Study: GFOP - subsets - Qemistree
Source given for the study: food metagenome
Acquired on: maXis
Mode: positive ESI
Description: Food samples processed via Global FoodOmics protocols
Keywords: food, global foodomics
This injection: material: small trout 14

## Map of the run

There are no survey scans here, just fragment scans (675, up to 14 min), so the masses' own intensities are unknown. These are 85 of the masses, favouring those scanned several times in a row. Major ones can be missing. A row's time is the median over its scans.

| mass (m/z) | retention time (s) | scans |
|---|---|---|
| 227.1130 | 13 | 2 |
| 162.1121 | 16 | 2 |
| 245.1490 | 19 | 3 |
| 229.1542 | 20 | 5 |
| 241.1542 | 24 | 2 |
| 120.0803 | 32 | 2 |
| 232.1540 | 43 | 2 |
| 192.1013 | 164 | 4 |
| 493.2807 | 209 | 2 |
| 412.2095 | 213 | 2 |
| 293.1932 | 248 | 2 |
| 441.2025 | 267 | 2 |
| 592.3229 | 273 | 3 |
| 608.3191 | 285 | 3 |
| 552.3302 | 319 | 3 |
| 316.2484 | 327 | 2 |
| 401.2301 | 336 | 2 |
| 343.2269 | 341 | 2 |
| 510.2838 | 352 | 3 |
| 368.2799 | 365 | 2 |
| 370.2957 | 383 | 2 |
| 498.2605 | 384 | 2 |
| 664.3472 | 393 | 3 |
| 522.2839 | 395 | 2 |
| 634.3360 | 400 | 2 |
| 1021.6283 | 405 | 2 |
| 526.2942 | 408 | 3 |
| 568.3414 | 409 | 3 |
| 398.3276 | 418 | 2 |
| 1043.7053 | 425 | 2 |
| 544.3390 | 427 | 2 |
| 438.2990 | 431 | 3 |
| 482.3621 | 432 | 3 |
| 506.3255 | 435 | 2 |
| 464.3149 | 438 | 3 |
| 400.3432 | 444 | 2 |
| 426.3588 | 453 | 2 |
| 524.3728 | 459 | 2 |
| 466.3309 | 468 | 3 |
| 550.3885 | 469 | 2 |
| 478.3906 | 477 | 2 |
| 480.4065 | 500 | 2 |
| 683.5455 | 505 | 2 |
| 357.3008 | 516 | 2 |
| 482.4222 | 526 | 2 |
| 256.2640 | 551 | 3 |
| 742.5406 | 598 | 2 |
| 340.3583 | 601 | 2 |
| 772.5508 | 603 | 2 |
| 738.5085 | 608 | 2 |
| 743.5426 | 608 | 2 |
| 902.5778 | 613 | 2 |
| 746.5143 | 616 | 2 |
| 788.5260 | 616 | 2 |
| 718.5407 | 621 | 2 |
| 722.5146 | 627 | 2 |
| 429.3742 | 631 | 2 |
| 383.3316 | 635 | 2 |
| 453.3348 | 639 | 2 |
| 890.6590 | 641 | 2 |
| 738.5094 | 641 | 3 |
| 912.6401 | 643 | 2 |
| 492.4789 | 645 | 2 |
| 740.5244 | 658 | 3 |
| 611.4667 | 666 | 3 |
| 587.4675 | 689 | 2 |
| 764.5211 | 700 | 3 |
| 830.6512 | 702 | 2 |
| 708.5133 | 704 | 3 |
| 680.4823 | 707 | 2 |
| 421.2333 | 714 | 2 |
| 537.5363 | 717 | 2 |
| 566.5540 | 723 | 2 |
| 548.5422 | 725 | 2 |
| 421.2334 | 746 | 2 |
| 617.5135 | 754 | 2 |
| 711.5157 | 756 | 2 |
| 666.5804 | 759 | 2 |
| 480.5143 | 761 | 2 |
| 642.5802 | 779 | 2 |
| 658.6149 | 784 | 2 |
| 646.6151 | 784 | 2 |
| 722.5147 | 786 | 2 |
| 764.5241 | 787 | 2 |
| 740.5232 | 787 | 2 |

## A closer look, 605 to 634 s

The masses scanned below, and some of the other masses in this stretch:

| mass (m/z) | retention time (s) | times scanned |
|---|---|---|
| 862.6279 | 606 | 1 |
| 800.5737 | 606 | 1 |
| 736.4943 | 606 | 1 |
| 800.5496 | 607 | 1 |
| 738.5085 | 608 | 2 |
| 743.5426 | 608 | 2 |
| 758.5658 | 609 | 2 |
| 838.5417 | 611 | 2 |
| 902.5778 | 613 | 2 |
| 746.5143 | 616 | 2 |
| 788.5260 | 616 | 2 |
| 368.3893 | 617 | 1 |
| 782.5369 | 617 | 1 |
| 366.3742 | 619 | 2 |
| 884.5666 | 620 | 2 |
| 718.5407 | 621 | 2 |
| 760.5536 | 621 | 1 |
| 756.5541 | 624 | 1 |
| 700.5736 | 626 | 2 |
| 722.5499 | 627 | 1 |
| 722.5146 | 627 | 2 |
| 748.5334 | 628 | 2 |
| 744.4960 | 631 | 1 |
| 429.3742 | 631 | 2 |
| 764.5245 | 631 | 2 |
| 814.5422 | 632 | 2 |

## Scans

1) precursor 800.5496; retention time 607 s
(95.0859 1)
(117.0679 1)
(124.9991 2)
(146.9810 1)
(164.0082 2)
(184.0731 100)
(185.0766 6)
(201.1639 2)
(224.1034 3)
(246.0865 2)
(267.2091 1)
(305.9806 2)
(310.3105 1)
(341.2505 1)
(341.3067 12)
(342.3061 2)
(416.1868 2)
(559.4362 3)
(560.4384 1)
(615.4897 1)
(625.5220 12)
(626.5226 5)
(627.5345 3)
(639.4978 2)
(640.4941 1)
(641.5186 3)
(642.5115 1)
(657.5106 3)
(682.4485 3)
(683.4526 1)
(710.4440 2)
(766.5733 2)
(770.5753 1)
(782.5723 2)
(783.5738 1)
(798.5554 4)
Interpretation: Best ion formula, uncertain: C43H79NO10P+. Estimated probability 0.59.
Assigned peaks:
625.5220: C41H69O4+

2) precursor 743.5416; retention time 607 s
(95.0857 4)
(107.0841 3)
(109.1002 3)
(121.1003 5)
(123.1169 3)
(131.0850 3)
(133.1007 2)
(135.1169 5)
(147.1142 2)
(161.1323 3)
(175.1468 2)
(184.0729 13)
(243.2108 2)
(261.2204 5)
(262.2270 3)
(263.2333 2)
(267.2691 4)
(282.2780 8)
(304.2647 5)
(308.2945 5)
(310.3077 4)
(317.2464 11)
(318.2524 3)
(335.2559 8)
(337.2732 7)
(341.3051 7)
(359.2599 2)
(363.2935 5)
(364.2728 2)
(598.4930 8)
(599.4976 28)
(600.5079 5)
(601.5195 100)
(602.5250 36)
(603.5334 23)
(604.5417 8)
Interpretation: Best ion formula, uncertain: C41H77NO8P+. What was isolated is the M+1 isotope of that ion. Estimated probability 0.77.

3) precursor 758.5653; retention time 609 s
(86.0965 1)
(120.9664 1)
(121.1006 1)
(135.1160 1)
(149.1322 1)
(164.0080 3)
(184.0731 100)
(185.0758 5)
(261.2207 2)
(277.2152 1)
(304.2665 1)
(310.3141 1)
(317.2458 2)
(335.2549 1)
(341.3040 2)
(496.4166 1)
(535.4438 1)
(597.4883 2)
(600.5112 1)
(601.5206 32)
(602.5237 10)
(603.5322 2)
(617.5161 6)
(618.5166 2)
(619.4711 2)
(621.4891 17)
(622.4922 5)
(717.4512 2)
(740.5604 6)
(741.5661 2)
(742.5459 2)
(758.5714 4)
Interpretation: C42H81NO8P+; most likely C42H80NO8P as [M+H]+. No structure assigned. Estimated probability 0.76. Likely class: Glycerophospholipids.
Assigned peaks:
758.5714: precursor
740.5604: C42H79NO7P+
617.5161: C39H69O5+
601.5206: C39H69O4+

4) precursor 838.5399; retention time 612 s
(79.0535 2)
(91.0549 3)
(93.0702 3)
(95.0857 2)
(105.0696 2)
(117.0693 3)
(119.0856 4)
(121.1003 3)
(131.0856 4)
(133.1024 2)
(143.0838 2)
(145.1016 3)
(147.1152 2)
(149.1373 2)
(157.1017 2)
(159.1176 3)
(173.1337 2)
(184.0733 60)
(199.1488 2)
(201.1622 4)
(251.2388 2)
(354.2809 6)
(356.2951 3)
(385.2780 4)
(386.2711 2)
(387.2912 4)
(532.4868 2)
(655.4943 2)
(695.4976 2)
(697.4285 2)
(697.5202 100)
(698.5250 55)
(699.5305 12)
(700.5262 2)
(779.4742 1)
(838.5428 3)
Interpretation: Composition C49H77NO8P+; not identified further. Estimated probability 0.98. Likely class: Glycerophospholipids.
Assigned peaks:
838.5428: precursor
698.5250: C43H73NO4P+
697.5202: C47H69O4+
354.2809: C24H36NO+
131.0856: C10H11+
119.0856: C9H11+

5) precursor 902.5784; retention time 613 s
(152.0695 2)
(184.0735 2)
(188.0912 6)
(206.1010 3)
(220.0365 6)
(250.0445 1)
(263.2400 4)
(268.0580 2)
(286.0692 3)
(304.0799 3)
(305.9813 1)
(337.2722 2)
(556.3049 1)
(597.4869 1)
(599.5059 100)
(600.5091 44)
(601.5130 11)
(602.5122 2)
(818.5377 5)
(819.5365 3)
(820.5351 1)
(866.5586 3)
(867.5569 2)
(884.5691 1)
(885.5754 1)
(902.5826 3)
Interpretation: C47H85NO13P+; most likely C47H84NO13P as [M+H]+. No structure assigned. Estimated probability 0.98. Likely class: Glycerophospholipids.
Assigned peaks:
902.5826: precursor
599.5059: C39H67O4+
220.0365: C7H11NO5P+
188.0912: C8H14NO4+
Possible structures for C47H84NO13P [M+H]+ (probability):
CCCCCC=CCC=CCCCCCCCC(=O)OCC(COP(=O)(O)OCCNCC1(O)OCC(O)C(O)C1O)OC(=O)CCCCCCCC=CCC=CCCCCC (in silico) 0.22
not listed 0.78

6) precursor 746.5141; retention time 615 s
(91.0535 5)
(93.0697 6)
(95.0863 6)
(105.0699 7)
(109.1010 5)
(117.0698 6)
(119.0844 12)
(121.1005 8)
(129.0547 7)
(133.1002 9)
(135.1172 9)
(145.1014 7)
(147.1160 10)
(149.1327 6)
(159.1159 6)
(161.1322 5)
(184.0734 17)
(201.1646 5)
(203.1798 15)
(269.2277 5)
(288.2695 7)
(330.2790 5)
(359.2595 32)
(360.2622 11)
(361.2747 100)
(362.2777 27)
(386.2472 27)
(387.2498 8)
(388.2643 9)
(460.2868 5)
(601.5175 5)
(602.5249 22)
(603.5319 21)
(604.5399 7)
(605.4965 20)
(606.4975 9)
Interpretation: Composition C43H73NO7P+; not identified further. Estimated probability 0.95. Likely class: Glycerophospholipids.
Assigned peaks:
605.4965: C41H65O3+
603.5319: C39H71O4+
601.5175: C39H69O4+
388.2643: C27H34NO+
361.2747: C23H37O3+
359.2595: C23H35O3+
330.2790: C22H36NO+
288.2695: C20H34N+
269.2277: C20H29+
203.1798: C15H23+
201.1646: C15H21+
161.1322: C12H17+
159.1159: C12H15+
149.1327: C11H17+
147.1160: C11H15+
145.1014: C11H13+
135.1172: C10H15+
133.1002: C10H13+
129.0547: C6H9O3+
121.1005: C9H13+
119.0844: C9H11+
117.0698: C9H9+
109.1010: C8H13+
105.0699: C8H9+
95.0863: C7H11+
93.0697: C7H9+
91.0535: C7H7+

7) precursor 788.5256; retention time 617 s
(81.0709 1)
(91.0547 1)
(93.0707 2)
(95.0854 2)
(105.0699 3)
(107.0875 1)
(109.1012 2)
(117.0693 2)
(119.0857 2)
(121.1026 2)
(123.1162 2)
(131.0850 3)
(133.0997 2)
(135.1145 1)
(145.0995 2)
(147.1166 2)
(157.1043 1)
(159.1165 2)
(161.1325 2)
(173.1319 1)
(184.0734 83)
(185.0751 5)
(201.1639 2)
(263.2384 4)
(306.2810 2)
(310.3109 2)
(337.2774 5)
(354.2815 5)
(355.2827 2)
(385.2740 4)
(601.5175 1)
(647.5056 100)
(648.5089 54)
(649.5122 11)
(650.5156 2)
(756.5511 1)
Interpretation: Composition C45H75NO8P+; not identified further. Estimated probability 1.00. Likely class: Glycerophospholipids.
Assigned peaks:
648.5089: C39H71NO4P+
647.5056: C43H67O4+
354.2815: C24H36NO+
263.2384: C18H31O+

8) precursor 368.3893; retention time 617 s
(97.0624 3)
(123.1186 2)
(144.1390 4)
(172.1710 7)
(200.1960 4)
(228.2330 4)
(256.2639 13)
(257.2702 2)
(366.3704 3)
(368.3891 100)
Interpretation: Tentatively N-octylhexadecanamide, CCCCCCCCCCCCCCCC(=O)NCCCCCCCC or a related isomer (C24H49NO, [M+H]+).

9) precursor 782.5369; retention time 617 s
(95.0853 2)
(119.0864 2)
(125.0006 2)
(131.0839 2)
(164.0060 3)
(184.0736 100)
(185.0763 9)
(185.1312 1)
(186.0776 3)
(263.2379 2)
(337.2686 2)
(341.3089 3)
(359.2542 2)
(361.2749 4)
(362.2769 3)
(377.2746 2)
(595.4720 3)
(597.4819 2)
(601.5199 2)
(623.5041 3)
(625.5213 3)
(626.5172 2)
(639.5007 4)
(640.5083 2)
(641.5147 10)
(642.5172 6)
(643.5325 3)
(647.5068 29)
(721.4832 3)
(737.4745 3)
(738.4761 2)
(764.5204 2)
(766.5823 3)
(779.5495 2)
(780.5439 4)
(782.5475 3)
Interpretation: Best ion formula, uncertain: C43H77NO9P+. Estimated probability 0.74. Likely class: Glycerophospholipids.
Assigned peaks:
642.5172: C37H73NO5P+
641.5147: C41H69O5+
639.5007: C41H67O5+
361.2749: C23H37O3+

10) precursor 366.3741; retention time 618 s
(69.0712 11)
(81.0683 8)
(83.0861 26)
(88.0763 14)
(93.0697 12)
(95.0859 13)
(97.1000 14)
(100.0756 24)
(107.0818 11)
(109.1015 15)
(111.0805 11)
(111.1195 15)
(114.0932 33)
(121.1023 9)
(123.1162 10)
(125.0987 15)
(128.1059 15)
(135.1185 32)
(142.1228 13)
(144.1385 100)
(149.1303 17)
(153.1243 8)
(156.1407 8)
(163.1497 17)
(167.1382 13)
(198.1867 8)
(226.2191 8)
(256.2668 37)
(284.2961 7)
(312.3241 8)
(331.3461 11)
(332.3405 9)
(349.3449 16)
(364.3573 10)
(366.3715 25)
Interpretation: Probably FA 24:1 amide, C24H47NO, as [M+H]+. Estimated probability 0.71.
Assigned peaks:
366.3715: precursor
349.3449: C24H45O+
312.3241: C20H42NO+
284.2961: C18H38NO+
198.1867: C12H24NO+
144.1385: C8H18NO+
142.1228: C8H16NO+
128.1059: C7H14NO+
123.1162: C9H15+
121.1023: C9H13+
111.0805: C7H11O+
109.1015: C8H13+
100.0756: C5H10NO+
97.1000: C7H13+
95.0859: C7H11+
93.0697: C7H9+
88.0763: C4H10NO+
83.0861: C6H11+

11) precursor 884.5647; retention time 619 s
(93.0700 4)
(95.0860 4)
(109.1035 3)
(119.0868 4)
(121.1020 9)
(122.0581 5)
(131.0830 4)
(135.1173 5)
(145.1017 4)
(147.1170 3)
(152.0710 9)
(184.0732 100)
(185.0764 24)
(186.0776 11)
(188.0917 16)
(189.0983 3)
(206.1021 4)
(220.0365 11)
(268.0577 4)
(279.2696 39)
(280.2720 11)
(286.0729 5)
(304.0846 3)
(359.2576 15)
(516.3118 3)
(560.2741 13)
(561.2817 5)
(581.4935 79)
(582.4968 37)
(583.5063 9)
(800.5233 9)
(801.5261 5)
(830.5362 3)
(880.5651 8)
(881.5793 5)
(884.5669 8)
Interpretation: C47H83NO12P+; most likely C47H82NO12P as [M+H]+. No structure assigned. This scan alone may not settle the call. Estimated probability 0.73.
Assigned peaks:
884.5669: precursor
801.5261: C43H78O11P+
583.5063: C39H67O3+
561.2817: C27H46O10P+
359.2576: C23H35O3+
286.0729: C15H12NO5+
279.2696: C19H35O+
220.0365: C7H11NO5P+
188.0917: C8H14NO4+
152.0710: C8H10NO2+
135.1173: C10H15+
121.1020: C9H13+
93.0700: C7H9+
Possible structures for C47H82NO12P [M+H]+ (probability):
CCC=CCC=CCC=CCC=CCC=CCCCC(=O)OC(COC=CCCCCCCCCCCCCCC)COP(=O)(O)OCCNCC1(O)OCC(O)C(O)C1O (in silico) 0.12
not listed 0.88

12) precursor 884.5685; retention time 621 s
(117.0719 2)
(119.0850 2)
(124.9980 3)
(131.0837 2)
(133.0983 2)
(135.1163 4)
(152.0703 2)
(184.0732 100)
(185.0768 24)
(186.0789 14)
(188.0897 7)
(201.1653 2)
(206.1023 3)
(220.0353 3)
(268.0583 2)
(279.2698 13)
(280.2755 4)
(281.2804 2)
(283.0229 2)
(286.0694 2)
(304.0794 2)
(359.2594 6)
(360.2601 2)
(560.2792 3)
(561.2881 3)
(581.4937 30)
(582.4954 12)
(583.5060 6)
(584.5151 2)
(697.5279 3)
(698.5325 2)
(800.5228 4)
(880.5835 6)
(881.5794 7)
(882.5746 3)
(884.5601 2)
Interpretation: C47H83NO12P+; most likely C47H82NO12P as [M+H]+. No structure assigned. This scan alone may not settle the call. Estimated probability 0.73.
Assigned peaks:
884.5601: precursor
583.5060: C39H67O3+
359.2594: C23H35O3+
279.2698: C19H35O+
Possible structures for C47H82NO12P [M+H]+ (probability):
CCC=CCC=CCC=CCC=CCC=CCCCC(=O)OC(COC=CCCCCCCCCCCCCCC)COP(=O)(O)OCCNCC1(O)OCC(O)C(O)C1O (in silico) 0.12
not listed 0.88

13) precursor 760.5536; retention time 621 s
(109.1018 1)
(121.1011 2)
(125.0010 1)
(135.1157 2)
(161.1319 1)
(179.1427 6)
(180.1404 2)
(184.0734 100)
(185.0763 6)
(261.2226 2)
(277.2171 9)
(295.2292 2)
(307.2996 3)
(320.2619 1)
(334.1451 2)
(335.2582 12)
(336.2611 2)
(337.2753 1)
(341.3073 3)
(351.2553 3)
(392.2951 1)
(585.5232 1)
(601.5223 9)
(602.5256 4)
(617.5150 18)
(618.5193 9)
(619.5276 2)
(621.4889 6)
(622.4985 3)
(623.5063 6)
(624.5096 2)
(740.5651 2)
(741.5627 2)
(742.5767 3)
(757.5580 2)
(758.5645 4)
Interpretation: Tentatively the lipid PS O-35:2 (C41H78NO9P, [M+H]+). This scan alone may not settle the call. Estimated probability 0.53.
Assigned peaks:
617.5150: C39H69O5+
601.5223: C39H69O4+
335.2582: C21H35O3+
277.2171: C18H29O2+
179.1427: C12H19O+

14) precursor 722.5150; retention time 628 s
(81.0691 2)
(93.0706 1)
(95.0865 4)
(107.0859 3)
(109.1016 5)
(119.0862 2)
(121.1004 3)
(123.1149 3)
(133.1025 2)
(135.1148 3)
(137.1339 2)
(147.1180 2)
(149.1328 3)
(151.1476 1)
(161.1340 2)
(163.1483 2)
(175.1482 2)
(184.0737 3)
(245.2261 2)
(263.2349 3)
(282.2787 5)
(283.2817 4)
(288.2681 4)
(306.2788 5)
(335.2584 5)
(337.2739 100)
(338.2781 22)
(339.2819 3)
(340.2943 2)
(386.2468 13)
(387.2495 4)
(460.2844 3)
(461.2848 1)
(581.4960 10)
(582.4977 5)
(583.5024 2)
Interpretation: Tentatively the lipid PE O-36:6 (C41H72NO7P, [M+H]+). Estimated probability 0.54.
Assigned peaks:
582.4977: C35H69NO3P+
581.4960: C39H65O3+
337.2739: C21H37O3+
335.2584: C21H35O3+
306.2788: C20H36NO+
282.2787: C18H36NO+
109.1016: C8H13+
95.0865: C7H11+

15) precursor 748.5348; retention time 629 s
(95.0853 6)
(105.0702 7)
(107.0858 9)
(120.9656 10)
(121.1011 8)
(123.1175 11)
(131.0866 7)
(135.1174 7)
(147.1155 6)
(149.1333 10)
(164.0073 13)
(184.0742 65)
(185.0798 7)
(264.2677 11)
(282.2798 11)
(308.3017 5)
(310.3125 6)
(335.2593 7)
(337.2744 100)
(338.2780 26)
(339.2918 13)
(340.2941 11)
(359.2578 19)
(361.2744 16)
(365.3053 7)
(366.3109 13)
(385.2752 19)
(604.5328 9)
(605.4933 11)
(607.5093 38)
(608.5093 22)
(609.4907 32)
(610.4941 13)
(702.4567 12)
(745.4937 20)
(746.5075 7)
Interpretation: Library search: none. Tentative formulas, best first: C41H75NNaO9+ 0.12. Losses from the precursor: C2H8NO4P to 607.5093. By mass alone: 149.1333 C11H17+, 135.1174 C10H15+, 131.0866 C10H11+, 123.1175 C9H15+, 121.1011 C9H13+, 107.0858 C8H11+, 105.0702 C8H9+, 95.0853 C7H11+.

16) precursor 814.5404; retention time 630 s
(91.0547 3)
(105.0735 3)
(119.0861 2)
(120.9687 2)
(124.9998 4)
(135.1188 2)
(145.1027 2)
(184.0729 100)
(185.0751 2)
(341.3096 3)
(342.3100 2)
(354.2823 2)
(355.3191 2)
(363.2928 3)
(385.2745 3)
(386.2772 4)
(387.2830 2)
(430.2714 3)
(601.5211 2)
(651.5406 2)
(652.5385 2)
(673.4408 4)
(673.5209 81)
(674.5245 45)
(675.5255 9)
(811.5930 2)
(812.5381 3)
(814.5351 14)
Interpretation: Composition C47H77NO8P+; not identified further. Estimated probability 0.99. Likely class: Glycerophospholipids.
Assigned peaks:
814.5351: precursor
674.5245: C41H73NO4P+
673.5209: C45H69O4+

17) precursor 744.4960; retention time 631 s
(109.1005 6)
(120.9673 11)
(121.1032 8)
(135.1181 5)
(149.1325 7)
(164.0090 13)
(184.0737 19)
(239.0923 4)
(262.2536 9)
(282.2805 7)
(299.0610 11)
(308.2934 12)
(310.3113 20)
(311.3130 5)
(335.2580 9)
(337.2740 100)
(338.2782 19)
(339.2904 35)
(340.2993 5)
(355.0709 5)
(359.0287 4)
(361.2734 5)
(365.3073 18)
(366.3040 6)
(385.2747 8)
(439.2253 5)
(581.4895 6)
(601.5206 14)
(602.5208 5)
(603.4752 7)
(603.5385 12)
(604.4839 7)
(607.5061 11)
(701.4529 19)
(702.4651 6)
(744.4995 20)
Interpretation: Comes out with scan 14, and together they fit one molecule, C41H72NO7P, as [M+H]+ there and [M+Na]+ here. The ion is then C41H72NNaO7P+.
Assigned peaks:
744.4995: precursor
701.4529: C39H67NaO7P+
607.5061: C39H68NaO3+
603.5385: C39H71O4+
439.2253: C23H36O6P+
385.2747: C25H37O3+
339.2904: C21H39O3+
337.2740: C21H37O3+
310.3113: C20H40NO+
282.2805: C18H36NO+
262.2536: C18H32N+
149.1325: C11H17+
120.9673: C2H2O4P+
109.1005: C8H13+

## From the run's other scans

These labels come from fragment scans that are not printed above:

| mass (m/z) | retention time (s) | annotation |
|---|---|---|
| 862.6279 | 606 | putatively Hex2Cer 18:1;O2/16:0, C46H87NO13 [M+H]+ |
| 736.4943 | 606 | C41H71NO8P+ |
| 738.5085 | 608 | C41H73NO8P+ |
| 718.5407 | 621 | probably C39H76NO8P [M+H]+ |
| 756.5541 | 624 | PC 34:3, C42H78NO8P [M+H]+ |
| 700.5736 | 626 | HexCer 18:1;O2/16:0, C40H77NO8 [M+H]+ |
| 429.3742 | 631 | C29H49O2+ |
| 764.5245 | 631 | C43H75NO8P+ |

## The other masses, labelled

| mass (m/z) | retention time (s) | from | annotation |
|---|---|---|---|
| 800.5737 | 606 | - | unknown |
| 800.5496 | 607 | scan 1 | tentatively C43H79NO10P+ |
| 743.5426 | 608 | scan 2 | perhaps an isotope peak of C41H77NO8P+ |
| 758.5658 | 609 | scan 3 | probably C42H80NO8P [M+H]+ |
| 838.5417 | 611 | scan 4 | C49H77NO8P+ |
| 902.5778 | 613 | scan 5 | probably C47H84NO13P [M+H]+ |
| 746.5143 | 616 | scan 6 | C43H73NO7P+ |
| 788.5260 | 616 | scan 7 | C45H75NO8P+ |
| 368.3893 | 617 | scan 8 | tentatively N-octylhexadecanamide or an isomer, C24H49NO [M+H]+, usually a lab contaminant |
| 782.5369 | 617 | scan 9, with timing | tentatively C43H77NO9P+, though it may just be [M+Na]+ of the molecule that gives 760.5536 (tentatively PS O-35:2) |
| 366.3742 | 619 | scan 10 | likely FA 24:1 amide, C24H47NO [M+H]+, usually a lab contaminant |
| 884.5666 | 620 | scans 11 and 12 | probably C47H82NO12P [M+H]+ |
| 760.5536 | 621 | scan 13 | tentatively PS O-35:2, C41H78NO9P [M+H]+ |
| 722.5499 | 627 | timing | probably [M+Na]+ of the molecule that gives 700.5736 (HexCer 18:1;O2/16:0) |
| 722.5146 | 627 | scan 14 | tentatively PE O-36:6, C41H72NO7P [M+H]+ |
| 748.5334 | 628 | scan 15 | unknown |
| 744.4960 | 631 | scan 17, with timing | probably [M+Na]+ of the molecule that gives 722.5146 (tentatively PE O-36:6) |
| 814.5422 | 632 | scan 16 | C47H77NO8P+ |

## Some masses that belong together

- At 626 s, 2 masses probably come from one molecule, HexCer 18:1;O2/16:0 (C40H77NO8): 700.5736 [M+H]+ and 722.5499 [M+Na]+.
- At 627 s, 2 masses probably come from one molecule, tentatively PE O-36:6 (C41H72NO7P): 722.5146 [M+H]+ and 744.4960 [M+Na]+.